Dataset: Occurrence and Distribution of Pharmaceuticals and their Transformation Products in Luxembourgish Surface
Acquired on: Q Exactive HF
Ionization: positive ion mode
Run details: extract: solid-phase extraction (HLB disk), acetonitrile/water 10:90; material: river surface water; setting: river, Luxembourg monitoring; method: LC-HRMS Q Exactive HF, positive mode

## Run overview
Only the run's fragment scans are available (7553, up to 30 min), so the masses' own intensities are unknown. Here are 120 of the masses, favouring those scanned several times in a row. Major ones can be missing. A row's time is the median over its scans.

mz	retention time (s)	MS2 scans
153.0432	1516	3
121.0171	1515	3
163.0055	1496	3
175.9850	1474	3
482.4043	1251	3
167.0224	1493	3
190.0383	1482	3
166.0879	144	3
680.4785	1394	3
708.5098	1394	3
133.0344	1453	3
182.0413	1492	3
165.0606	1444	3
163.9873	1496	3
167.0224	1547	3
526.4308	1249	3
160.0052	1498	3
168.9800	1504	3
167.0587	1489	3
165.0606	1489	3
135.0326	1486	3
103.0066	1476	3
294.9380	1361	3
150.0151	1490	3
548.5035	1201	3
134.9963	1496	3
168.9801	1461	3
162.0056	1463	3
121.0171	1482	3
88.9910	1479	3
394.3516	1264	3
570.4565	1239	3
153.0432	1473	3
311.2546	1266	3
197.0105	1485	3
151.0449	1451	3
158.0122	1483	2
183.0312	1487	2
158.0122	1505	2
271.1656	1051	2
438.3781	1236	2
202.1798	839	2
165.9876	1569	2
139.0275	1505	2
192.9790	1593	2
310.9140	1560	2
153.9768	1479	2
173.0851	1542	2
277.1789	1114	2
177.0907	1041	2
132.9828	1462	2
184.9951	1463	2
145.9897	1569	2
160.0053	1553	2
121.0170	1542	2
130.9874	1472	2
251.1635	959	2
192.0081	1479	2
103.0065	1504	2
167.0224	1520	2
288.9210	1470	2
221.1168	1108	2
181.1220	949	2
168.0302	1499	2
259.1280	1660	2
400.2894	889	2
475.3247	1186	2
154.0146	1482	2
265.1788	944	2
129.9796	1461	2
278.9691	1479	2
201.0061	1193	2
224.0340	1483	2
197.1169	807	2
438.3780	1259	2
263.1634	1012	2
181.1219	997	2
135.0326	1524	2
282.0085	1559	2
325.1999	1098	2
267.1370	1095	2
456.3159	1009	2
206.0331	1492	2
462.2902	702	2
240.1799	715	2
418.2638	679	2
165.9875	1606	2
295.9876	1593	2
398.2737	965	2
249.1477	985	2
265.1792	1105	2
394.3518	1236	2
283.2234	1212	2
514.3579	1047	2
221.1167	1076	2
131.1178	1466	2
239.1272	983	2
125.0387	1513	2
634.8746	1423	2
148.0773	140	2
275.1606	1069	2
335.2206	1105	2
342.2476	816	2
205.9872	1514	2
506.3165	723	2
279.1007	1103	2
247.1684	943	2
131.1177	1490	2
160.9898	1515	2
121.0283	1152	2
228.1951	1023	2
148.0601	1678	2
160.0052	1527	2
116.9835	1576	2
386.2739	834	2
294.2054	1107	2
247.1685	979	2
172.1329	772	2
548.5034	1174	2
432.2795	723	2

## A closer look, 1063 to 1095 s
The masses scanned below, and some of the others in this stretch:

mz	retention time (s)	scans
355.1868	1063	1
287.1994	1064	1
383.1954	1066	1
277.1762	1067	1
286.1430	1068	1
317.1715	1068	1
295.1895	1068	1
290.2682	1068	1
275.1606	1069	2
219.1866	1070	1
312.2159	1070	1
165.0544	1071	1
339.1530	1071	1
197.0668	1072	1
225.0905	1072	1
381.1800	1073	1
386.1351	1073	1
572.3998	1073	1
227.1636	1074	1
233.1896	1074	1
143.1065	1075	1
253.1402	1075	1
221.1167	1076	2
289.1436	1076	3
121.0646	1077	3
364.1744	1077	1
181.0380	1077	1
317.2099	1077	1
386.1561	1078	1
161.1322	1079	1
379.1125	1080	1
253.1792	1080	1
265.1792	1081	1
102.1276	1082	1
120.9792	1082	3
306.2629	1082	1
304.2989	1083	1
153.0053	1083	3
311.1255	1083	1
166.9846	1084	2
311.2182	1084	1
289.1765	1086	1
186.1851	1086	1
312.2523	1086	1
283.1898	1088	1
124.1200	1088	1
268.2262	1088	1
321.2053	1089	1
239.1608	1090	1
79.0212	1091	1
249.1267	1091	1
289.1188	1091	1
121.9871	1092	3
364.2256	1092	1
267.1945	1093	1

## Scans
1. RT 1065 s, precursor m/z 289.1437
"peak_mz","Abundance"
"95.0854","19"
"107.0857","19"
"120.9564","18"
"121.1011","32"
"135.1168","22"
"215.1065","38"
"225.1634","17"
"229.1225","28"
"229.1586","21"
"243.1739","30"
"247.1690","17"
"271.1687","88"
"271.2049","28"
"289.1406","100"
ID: Mass differences fit C2H4O2 to 229.1225. Tentative composition C17H21O4+. This scan alone may not settle the call.

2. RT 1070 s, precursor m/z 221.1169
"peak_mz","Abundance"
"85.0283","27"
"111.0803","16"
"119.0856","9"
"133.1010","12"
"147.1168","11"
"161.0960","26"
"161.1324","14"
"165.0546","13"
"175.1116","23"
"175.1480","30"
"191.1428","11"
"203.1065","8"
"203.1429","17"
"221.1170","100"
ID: Mass differences fit CH2O2 to 175.1116, C4H8 to 165.0546, C2H4O2 to 161.0960, C2H2O3 to 147.1168. The ion is C13H17O3+.

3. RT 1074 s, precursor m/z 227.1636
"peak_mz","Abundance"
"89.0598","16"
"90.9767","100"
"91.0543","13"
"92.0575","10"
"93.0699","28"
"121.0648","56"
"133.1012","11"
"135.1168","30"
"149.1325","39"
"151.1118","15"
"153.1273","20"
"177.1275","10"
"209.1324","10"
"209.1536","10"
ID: Mass differences fit H2O to 209.1536. C13H23O3+; most likely C13H22O3 as [M+H]+. No structure assigned.
Candidates for C13H22O3 [M+H]+, with the chance of each:
- Methyl dihydrojasmonate, CCCCCC1C(=O)CCC1CC(=O)OC, p=0.13
- something else, p=0.87

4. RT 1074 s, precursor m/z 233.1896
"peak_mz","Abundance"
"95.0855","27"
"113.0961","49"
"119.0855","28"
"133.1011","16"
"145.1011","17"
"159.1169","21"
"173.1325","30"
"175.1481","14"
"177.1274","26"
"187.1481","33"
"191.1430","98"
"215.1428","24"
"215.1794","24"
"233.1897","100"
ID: The ion is C16H25O+.

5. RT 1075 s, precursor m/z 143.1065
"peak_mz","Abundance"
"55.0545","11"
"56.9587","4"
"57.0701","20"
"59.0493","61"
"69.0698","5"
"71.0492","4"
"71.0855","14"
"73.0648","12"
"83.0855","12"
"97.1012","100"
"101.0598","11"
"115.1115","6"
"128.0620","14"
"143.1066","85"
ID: Mass differences fit C3H6 to 101.0598, CH2O2 to 97.1012, C2H4O2 to 83.0855. C8H15O2+; most likely C8H14O2 as [M+H]+. No structure assigned.

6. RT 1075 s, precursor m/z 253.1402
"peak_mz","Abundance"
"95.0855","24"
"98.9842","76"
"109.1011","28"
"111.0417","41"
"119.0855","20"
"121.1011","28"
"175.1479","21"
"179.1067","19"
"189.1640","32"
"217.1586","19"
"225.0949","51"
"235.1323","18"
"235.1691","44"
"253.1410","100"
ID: C12H22NaO4+; most likely C12H22O4 as [M+Na]+. No structure assigned. This scan alone may not settle the call.
Candidates for C12H22O4 [M+Na]+, with the chance of each:
- 3-butanoyloxyoctanoic acid, CCCCCC(CC(=O)O)OC(=O)CCC, p=0.10
- something else, p=0.90

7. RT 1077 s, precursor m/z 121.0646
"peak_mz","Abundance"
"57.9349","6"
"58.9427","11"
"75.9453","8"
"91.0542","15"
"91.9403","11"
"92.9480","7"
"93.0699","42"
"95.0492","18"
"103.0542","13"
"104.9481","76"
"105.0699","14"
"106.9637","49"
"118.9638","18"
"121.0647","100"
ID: Mass differences fit H2O to 103.0542, CO to 93.0699, CH2O to 91.0542. Tentative composition C8H9O+.

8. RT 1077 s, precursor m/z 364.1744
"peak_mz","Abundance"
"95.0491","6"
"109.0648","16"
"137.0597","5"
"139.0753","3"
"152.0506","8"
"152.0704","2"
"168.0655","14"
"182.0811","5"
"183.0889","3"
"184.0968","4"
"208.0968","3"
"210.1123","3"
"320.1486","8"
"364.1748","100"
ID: Assigned ions: 320.1486 C17H22NO5+, 168.0655 C8H10NO3+, 152.0506 C11H6N+, 109.0648 C7H9O+. C19H26NO6+; most likely C19H25NO6 as [M+H]+. No structure assigned.

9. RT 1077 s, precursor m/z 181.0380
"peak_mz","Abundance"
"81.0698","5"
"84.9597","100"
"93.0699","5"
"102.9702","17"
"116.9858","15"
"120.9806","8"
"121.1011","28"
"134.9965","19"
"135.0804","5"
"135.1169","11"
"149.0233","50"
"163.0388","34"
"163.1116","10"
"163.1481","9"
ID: Likely calcium adduct ion: CaC4H13O5+.

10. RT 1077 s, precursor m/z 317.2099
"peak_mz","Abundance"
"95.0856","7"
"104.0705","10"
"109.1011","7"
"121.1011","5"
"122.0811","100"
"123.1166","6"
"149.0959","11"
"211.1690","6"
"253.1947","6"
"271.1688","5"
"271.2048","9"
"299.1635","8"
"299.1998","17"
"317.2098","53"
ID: Mass differences fit H2O to 299.1998. Tentative composition C20H29O3+.

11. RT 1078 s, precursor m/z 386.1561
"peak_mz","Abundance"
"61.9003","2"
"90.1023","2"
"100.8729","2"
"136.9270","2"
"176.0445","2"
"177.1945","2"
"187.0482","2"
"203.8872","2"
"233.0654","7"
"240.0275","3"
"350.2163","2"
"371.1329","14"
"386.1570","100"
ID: Comes out with scan 8, and the two masses fit one molecule, C19H25NO6, as [M+H]+ there and [M+Na]+ here. That would make the ion C19H25NNaO6+.

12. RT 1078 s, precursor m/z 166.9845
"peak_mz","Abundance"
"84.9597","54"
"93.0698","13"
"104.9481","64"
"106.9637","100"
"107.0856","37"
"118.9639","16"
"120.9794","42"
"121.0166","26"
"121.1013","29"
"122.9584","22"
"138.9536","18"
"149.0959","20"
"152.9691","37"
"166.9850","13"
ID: Likely nickel adduct ion: NiC3H9O4+.

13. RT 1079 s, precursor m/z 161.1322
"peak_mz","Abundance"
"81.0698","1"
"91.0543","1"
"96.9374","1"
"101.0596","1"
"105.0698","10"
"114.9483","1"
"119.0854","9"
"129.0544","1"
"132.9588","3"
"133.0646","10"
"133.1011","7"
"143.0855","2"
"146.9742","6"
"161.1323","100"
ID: Mass differences fit C2H4 to 133.1011, C3H6 to 119.0854, C4H8 to 105.0698. The ion is C12H17+.
Candidates for C12H18O [M+H-H2O]+, with the chance of each:
- 1-ethenyl-2-methyl-5-prop-1-en-2-ylcyclohex-2-en-1-ol, C=CC1(O)CC(C(=C)C)CC=C1C, p=0.13
- 3-(6,6-dimethyl-2-bicyclo[3.1.1]hept-2-enyl)prop-2-en-1-ol, CC1(C)C2CC=C(C=CCO)C1C2, p=0.04
- something else, p=0.83

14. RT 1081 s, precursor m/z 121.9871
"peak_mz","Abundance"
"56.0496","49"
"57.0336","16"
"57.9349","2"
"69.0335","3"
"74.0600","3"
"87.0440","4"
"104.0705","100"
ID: Likely inorganic or metal-containing ion. This scan alone may not settle the call.

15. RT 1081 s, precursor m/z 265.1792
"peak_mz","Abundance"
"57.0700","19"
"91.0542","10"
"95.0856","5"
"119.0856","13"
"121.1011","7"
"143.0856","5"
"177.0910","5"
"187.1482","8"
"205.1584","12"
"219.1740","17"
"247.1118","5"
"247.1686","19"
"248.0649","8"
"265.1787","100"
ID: Assigned ions: 247.1686 C16H23O2+, 57.0700 C4H9+. The ion is C16H25O3+.

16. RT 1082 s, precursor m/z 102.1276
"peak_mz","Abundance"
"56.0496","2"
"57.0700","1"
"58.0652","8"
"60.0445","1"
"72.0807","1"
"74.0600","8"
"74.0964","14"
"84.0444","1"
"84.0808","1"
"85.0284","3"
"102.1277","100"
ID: Mass differences fit C2H4 to 74.0964. Tentatively Triethylamine, CCN(CC)CC (C6H15N, [M+H]+).
Candidates for C6H15N [M+H]+, with the chance of each:
- Triethylamine, CCN(CC)CC, p=0.56
- something else, p=0.44

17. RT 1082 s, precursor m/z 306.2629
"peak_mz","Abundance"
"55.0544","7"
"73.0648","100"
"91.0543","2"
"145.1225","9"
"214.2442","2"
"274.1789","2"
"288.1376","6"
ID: Peaks explained: 145.1225 C8H17O2+, 73.0648 C4H9O+, 55.0544 C4H7+. Tentative composition C16H36NO4+.
Candidates for C16H32O4 [M+NH4]+, with the chance of each:
- 1,6,11,16-tetraoxacycloicosane, C1CCOCCCCOCCCCOCCCCOC1, p=0.18
- something else, p=0.82

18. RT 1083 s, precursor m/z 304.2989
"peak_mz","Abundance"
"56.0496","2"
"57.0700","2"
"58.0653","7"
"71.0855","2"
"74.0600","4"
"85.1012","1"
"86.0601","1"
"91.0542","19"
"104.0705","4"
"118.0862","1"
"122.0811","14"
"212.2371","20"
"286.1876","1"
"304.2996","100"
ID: Fragments: 212.2371 C14H30N+, 91.0542 C7H7+, 71.0855 C5H11+, 58.0653 C3H8N+, 57.0700 C4H9+, 56.0496 C3H6N+. Likely Benzododecinium, CCCCCCCCCCCC[N+](C)(C)Cc1ccccc1 or a close isomer (C21H38N, [M]+).

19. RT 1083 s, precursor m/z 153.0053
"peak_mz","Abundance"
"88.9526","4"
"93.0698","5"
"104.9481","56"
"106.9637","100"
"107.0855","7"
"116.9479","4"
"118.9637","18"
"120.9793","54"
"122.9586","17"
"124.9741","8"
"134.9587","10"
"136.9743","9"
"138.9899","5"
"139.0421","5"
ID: Likely inorganic or metal-containing ion.

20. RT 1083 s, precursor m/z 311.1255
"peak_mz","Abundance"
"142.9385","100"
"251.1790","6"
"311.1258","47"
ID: Tentative composition C17H20NaO4+. Another ion of the same compound would help confirm this. Much of the strong signal is not assigned to this ion.

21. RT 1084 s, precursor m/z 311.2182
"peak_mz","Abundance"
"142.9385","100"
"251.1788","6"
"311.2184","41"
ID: Tentative composition C16H32NaO4+. Another ion of the same compound would help confirm this. Much of the strong signal is not assigned to this ion.

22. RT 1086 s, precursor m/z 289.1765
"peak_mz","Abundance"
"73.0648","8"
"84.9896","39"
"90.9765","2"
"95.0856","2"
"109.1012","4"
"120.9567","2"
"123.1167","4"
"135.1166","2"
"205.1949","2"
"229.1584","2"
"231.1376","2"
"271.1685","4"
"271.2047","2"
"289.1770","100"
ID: Fragments with one fitting formula: 135.1166 C10H15+, 123.1167 C9H15+, 109.1012 C8H13+.

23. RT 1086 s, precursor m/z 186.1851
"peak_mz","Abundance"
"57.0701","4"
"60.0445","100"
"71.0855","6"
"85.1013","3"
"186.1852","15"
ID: C11H24NO+; most likely C11H23NO as [M+H]+. No structure assigned.

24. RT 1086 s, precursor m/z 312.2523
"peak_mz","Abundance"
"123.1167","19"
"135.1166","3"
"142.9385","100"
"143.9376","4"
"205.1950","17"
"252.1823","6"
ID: Tentative composition C18H34NO3+. This scan alone may not settle the call.

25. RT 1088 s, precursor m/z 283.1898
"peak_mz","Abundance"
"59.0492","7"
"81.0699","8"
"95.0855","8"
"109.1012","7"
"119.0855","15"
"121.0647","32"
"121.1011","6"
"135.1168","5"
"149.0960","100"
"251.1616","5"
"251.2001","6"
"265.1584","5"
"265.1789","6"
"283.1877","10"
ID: Tentative composition C16H27O4+. Another ion of the same compound would help confirm this.

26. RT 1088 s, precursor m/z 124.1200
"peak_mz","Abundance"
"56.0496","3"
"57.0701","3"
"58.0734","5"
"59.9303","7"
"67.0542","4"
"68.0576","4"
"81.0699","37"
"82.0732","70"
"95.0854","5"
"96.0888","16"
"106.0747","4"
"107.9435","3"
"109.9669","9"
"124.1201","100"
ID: Mass differences fit C2H4 to 96.0888, C3H6 to 82.0732. The ion is C9H15+. What was isolated is the M+1 isotope of that ion.

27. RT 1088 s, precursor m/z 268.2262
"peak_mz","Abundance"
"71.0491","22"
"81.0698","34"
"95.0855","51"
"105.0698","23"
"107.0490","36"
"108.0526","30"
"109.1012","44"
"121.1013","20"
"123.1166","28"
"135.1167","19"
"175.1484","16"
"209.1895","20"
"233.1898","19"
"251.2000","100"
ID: Peaks explained: 251.2000 C16H27O2+, 109.1012 C8H13+, 107.0490 C7H7O+, 95.0855 C7H11+. Tentative composition C16H30NO2+.

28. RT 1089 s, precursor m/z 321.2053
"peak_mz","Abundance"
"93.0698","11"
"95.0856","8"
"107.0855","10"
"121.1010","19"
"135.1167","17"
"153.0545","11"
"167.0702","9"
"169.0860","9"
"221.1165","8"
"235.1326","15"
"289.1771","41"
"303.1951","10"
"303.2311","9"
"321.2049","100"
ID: Mass differences fit H2O to 303.1951. C19H29O4+; most likely C19H28O4 as [M+H]+. No structure assigned.

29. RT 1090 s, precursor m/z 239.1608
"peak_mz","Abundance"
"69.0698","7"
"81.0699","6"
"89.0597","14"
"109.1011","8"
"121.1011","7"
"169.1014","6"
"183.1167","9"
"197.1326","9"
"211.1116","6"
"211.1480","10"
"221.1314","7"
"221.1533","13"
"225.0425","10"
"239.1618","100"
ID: Fragments with one fitting formula: 89.0597 C4H9O2+, 69.0698 C5H9+. Commonly read as 89.0597 (polyethylene glycol unit), though other structures fit.

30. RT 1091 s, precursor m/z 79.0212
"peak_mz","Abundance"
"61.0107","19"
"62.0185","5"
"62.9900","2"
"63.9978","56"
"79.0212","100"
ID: Mass differences fit H2O to 61.0107. Dimethyl sulfoxide, C[S+](C)[O-]; C2H6OS, [M+H]+. No standard was run.
Candidates for C2H6OS [M+H]+, with the chance of each:
- Dimethyl sulfoxide, C[S+](C)[O-], p=0.90
- something else, p=0.10

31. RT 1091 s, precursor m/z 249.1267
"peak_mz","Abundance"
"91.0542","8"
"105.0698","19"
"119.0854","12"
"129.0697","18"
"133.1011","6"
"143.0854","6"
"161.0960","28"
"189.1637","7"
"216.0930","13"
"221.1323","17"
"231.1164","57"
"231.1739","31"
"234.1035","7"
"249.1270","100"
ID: Mass differences fit H2O to 231.1164, CO to 221.1323. Fragments with one fitting formula: 143.0854 C11H11+, 129.0697 C10H9+, 119.0854 C9H11+, 105.0698 C8H9+, 91.0542 C7H7+.

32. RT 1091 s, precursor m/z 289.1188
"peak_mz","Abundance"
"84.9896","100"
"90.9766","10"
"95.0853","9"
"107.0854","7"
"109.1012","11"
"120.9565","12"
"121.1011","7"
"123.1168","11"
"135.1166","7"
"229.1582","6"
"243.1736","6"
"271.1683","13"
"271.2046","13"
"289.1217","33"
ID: Fragments with one fitting formula: 123.1168 C9H15+, 121.1011 C9H13+, 109.1012 C8H13+, 107.0854 C8H11+, 95.0853 C7H11+.

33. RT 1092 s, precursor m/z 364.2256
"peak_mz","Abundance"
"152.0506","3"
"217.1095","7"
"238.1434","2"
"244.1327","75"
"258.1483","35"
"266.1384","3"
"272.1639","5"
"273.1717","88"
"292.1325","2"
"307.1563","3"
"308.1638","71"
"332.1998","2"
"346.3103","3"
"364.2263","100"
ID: Mass differences fit C4H8 to 308.1638. C24H30NO2+; most likely C24H29NO2 as [M+H]+. No structure assigned.

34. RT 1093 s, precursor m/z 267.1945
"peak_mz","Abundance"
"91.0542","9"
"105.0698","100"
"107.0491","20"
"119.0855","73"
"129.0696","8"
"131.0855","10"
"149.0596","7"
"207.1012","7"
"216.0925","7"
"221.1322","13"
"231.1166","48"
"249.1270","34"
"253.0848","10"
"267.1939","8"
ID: Fragment formulas: 131.0855 C10H11+, 119.0855 C9H11+, 107.0491 C7H7O+, 105.0698 C8H9+. C16H27O3+; most likely C16H26O3 as [M+H]+. No structure assigned.

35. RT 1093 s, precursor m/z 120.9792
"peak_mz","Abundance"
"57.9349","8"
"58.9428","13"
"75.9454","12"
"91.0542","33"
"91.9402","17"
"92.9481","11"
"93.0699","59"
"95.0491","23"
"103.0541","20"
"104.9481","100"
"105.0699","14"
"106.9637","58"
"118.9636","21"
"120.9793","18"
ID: Likely nickel adduct ion: NiC2H7O2+.

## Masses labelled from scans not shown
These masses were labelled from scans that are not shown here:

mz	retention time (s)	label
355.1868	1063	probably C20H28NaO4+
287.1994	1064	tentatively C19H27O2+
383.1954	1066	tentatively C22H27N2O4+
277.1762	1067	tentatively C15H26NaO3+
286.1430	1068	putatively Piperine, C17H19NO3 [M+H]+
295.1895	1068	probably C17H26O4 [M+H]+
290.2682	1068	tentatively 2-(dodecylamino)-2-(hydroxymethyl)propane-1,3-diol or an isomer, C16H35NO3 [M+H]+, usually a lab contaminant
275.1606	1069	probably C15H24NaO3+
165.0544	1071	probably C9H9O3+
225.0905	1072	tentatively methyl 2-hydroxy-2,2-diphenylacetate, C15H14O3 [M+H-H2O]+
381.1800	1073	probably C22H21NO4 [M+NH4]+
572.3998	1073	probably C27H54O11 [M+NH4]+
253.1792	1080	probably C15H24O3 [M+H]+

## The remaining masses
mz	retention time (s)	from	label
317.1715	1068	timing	probably [M+Na]+ of the molecule that gives 295.1895 (C17H26O4)
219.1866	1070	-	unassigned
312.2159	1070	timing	probably [M+NH4]+ of the molecule that gives 295.1895 (C17H26O4)
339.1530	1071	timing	probably [M+2Na-H]+ of the molecule that gives 295.1895 (C17H26O4)
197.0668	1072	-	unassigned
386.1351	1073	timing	probably [M+Na]+ of the molecule that gives 381.1800 (C22H21NO4)
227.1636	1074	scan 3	probably C13H22O3 [M+H]+
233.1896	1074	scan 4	C16H25O+
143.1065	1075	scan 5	probably C8H14O2 [M+H]+
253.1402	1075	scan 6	probably C12H22O4 [M+Na]+
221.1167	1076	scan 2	C13H17O3+
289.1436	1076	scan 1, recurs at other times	tentatively C17H21O4+ (perhaps background, or a peak's tail)
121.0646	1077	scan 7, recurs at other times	tentatively C8H9O+ (perhaps background, or a peak's tail)
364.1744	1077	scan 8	probably C19H25NO6 [M+H]+
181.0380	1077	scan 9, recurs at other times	probably a calcium adduct ion (perhaps background, or a peak's tail)
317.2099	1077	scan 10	tentatively C20H29O3+
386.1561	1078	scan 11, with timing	probably [M+Na]+ of the molecule that gives 364.1744 (C19H25NO6)
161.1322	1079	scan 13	C12H17+
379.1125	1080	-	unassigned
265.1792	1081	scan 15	C16H25O3+
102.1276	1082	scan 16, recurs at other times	tentatively Triethylamine, C6H15N [M+H]+, usually a lab contaminant (perhaps background, or a peak's tail)
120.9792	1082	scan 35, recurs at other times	probably a nickel adduct ion (perhaps background, or a peak's tail)
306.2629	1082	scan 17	tentatively C16H36NO4+
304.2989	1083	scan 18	likely Benzododecinium or an isomer, C21H38N [M]+, usually a lab contaminant
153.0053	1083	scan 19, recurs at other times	probably an inorganic or metal-containing ion (perhaps background, or a peak's tail)
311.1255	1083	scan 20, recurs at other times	tentatively C17H20NaO4+ (the spectrum may be mixed) (perhaps background, or a peak's tail)
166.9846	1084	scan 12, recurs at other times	probably a nickel adduct ion (perhaps background, or a peak's tail)
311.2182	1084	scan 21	tentatively C16H32NaO4+ (the spectrum may be mixed)
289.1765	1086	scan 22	unassigned
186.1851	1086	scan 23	probably C11H23NO [M+H]+
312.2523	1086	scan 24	tentatively C18H34NO3+
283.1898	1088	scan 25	tentatively C16H27O4+
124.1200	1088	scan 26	perhaps an isotope peak of C9H15+
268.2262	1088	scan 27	tentatively C16H30NO2+
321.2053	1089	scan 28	probably C19H28O4 [M+H]+
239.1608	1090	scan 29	unassigned
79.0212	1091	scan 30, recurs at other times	Dimethyl sulfoxide, C2H6OS [M+H]+, usually a lab contaminant (perhaps background, or a peak's tail)
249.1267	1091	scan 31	unassigned
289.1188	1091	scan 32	unassigned
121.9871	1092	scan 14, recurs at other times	probably an inorganic or metal-containing ion (perhaps background, or a peak's tail)
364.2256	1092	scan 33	probably C24H29NO2 [M+H]+
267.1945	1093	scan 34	probably C16H26O3 [M+H]+

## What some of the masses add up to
- At 1068 s, 4 masses probably come from one molecule, C17H26O4: 295.1895 [M+H]+, 317.1715 [M+Na]+, 312.2159 [M+NH4]+ and 339.1530 [M+2Na-H]+.
- At 1073 s, 2 masses probably come from one molecule, C22H21NO4: 381.1800 [M+NH4]+ and 386.1351 [M+Na]+.
- At 1077 s, 2 masses probably come from one molecule, C19H25NO6: 364.1744 [M+H]+ and 386.1561 [M+Na]+.